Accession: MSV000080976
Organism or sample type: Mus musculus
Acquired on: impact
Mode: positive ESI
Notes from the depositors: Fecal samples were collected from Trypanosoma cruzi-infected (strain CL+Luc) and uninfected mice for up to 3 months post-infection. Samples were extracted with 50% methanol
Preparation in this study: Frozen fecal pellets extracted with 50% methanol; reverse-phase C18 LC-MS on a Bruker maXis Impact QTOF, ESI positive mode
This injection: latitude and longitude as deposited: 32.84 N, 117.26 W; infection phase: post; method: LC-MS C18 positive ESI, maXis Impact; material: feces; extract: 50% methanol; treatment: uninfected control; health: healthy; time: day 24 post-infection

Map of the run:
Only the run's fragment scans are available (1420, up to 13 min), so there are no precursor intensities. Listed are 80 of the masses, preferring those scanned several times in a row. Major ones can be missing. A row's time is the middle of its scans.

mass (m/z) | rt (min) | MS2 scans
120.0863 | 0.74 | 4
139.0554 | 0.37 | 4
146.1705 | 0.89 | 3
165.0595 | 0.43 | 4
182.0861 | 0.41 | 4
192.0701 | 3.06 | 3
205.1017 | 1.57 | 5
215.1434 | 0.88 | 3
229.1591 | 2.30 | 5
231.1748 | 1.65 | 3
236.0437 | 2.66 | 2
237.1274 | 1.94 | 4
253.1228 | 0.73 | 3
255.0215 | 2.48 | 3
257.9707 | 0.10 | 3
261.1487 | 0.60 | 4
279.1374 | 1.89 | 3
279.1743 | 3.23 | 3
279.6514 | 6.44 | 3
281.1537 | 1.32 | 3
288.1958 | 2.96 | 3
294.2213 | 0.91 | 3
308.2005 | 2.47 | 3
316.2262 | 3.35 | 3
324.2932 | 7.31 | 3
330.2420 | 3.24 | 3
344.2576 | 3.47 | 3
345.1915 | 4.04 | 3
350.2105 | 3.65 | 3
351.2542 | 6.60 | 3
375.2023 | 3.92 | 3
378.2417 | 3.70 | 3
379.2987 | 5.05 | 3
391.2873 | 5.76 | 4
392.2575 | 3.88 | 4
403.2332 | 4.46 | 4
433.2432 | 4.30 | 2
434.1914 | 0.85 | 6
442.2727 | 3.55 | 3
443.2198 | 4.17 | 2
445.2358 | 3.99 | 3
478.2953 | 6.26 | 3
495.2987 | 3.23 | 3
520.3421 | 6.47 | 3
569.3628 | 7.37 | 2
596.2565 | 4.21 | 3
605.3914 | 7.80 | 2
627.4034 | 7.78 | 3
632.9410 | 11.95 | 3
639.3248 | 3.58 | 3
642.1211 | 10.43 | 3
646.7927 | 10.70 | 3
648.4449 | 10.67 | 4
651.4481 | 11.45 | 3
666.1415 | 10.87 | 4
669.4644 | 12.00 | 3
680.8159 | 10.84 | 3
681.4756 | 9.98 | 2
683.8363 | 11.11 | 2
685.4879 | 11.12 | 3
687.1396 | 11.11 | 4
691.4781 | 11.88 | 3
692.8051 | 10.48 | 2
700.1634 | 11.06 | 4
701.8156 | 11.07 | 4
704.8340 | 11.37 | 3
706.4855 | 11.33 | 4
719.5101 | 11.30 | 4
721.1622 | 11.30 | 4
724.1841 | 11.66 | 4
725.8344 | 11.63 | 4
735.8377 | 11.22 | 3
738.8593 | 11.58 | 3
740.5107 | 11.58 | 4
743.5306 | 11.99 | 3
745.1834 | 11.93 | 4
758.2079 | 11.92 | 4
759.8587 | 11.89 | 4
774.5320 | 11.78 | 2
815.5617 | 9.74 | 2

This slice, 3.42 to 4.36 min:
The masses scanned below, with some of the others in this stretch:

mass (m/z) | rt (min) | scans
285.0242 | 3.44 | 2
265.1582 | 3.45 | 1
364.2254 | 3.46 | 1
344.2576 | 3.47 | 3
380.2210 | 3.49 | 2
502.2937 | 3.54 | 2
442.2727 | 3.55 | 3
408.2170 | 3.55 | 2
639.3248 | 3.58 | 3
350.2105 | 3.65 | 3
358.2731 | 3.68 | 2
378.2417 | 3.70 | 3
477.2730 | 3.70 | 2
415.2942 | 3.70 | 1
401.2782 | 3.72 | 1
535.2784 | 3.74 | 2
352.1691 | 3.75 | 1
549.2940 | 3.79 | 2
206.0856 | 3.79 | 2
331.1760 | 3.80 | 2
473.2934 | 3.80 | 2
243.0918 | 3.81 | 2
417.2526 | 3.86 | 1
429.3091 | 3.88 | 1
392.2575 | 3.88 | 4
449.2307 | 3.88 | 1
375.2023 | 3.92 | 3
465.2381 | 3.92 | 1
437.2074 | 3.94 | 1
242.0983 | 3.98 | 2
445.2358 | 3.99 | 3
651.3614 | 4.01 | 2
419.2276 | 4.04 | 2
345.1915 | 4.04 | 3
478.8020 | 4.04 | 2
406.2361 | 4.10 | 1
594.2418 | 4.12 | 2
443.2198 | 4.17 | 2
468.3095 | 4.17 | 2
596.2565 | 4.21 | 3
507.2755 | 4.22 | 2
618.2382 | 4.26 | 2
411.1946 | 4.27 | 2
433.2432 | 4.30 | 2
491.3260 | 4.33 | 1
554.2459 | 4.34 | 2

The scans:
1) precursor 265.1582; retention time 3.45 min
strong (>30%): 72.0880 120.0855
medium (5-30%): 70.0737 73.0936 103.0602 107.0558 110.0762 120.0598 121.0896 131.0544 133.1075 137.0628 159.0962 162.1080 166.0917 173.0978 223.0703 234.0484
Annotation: Tentative composition C14H21N2O3+. A better scan would help confirm this. Some main peaks are unassigned, so the spectrum may be mixed.

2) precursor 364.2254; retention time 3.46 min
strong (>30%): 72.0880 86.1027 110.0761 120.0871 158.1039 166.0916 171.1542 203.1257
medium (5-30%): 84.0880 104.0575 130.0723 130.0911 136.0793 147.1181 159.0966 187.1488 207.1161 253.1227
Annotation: Tentative composition C19H30N3O4+. A better scan would help confirm this. Some main peaks are unassigned, so the spectrum may be mixed.

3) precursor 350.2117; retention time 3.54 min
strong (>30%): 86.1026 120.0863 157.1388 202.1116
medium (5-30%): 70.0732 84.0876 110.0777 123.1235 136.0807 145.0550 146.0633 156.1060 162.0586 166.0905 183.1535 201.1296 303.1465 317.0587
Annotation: Tentative composition C18H28N3O4+. A better scan would help confirm this. Some main peaks are unassigned, so the spectrum may be mixed.

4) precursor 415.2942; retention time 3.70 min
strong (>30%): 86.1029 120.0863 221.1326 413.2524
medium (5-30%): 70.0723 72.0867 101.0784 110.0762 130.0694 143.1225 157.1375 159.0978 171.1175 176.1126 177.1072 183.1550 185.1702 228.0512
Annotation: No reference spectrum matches. No confident formula.

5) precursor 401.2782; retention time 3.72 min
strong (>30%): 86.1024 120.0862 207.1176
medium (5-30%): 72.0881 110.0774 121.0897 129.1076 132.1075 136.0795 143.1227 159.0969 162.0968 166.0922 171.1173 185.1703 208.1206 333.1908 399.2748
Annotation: Composition C19H37N4O5+; not identified further. A better scan would help confirm this.

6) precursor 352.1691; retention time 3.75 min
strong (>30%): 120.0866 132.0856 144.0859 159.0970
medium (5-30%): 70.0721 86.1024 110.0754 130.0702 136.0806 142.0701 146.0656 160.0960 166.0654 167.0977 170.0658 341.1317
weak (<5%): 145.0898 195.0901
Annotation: Likely Trp-Phe, NC(Cc1c[nH]c2ccccc12)C(=O)NC(Cc1ccccc1)C(=O)O or a close isomer (C20H21N3O3, [M+H]+). Some main peaks are unassigned, so the spectrum may be mixed.

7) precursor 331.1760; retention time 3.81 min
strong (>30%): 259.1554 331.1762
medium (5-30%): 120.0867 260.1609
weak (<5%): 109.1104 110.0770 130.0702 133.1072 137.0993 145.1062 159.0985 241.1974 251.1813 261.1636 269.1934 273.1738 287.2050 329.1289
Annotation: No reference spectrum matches. Tentative formulas, best first: C20H27O2S+, score 0.15.

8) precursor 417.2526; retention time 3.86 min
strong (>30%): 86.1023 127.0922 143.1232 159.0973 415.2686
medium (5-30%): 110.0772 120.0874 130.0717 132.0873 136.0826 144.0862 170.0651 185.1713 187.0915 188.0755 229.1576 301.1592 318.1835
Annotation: Composition C22H33N4O4+; not identified further. Some main peaks are unassigned, so the spectrum may be mixed.

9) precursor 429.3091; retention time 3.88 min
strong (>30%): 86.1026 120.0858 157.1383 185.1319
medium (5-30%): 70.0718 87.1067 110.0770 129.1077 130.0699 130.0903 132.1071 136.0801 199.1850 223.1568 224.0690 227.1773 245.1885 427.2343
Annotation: C21H41N4O5+; most likely C21H40N4O5 as [M+H]+. No structure assigned. Some main peaks are unassigned, so the spectrum may be mixed.

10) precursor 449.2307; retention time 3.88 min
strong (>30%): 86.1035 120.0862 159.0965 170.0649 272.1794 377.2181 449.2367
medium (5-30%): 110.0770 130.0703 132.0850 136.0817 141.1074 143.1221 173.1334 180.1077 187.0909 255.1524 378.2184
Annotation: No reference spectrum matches. No confident formula.

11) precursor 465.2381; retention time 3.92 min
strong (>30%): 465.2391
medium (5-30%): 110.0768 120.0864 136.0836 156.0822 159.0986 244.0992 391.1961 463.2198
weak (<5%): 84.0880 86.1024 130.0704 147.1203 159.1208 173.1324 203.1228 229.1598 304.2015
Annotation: Tentative composition C25H34N2NaO5+. Another ion of the same compound would help confirm this.

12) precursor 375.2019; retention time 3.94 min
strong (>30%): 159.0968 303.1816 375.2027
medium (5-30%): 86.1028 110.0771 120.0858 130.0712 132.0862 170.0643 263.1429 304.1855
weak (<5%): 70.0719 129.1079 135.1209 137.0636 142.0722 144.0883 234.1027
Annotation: C16H32NaO8+; most likely C16H32O8 as [M+Na]+. No structure assigned.

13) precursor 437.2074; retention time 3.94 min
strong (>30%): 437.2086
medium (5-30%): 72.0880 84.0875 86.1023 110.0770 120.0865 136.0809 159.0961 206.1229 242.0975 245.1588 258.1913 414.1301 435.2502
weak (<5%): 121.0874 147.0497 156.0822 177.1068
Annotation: Tentative composition C23H30N2NaO5+. Another ion of the same compound would help confirm this.

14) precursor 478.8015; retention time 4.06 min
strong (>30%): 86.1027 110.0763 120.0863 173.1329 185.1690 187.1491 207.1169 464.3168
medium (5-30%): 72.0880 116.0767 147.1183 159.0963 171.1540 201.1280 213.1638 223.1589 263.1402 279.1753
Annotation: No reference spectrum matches. No confident formula. Low-mass fragments fit 147.1183 C11H15+.

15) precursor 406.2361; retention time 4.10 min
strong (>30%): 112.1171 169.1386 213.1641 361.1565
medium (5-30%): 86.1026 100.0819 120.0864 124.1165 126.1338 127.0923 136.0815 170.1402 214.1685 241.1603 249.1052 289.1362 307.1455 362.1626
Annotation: Tentative composition C21H32N3O5+. A better scan would help confirm this. Some main peaks are unassigned, so the spectrum may be mixed.

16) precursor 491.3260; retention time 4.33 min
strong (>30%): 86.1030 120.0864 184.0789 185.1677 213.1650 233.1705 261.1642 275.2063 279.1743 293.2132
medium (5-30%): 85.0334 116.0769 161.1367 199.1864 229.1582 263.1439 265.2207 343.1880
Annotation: C26H43N4O5+; most likely C26H42N4O5 as [M+H]+. No structure assigned.

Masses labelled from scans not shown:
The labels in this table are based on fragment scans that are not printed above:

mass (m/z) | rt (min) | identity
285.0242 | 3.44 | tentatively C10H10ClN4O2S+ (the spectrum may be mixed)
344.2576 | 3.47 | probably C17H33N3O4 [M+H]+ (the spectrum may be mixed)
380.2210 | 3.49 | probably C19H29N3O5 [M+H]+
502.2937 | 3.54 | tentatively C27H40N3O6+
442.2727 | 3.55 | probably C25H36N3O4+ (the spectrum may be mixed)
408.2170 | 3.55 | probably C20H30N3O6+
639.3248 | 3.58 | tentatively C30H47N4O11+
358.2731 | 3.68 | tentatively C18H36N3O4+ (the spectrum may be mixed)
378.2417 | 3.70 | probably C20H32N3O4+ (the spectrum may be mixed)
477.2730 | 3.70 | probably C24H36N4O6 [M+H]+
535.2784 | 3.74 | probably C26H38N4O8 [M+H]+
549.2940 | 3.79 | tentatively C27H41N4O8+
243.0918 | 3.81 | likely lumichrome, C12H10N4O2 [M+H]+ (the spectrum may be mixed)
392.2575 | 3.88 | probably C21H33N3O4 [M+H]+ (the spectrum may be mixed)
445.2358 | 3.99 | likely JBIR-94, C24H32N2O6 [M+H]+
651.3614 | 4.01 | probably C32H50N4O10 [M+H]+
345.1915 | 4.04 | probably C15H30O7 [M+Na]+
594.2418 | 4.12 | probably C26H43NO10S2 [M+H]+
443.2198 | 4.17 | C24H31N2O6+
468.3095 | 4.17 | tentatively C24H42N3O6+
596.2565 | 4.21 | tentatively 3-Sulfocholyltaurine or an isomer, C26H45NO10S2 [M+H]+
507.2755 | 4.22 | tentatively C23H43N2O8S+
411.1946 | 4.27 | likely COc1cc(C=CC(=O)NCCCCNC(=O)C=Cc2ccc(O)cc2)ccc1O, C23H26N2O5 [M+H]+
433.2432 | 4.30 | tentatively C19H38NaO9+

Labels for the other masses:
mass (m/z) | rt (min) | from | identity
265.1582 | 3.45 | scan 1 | tentatively C14H21N2O3+ (the spectrum may be mixed)
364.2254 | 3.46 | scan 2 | tentatively C19H30N3O4+ (the spectrum may be mixed)
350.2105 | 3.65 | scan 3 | tentatively C18H28N3O4+ (the spectrum may be mixed)
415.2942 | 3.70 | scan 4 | unknown
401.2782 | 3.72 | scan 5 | probably C19H37N4O5+
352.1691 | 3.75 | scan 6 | likely Trp-Phe or an isomer, C20H21N3O3 [M+H]+ (the spectrum may be mixed)
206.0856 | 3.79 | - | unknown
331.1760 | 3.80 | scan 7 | unknown
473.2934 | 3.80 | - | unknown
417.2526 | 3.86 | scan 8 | probably C22H33N4O4+ (the spectrum may be mixed)
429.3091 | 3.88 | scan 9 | probably C21H40N4O5 [M+H]+ (the spectrum may be mixed)
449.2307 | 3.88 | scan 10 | unknown
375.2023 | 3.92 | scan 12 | probably C16H32O8 [M+Na]+
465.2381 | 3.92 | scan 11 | tentatively C25H34N2NaO5+
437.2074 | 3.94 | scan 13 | tentatively C23H30N2NaO5+
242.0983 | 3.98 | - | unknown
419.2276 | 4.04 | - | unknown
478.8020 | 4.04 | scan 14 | unknown
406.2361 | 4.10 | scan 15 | tentatively C21H32N3O5+ (the spectrum may be mixed)
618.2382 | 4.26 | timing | probably [M+Na]+ of the molecule that gives 596.2565 (tentatively 3-Sulfocholyltaurine or an isomer)
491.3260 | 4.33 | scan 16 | probably C26H42N4O5 [M+H]+
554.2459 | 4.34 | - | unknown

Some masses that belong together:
- At 4.21 min, 2 masses probably come from one molecule, tentatively 3-Sulfocholyltaurine or an isomer (C26H45NO10S2): 596.2565 [M+H]+ and 618.2382 [M+Na]+.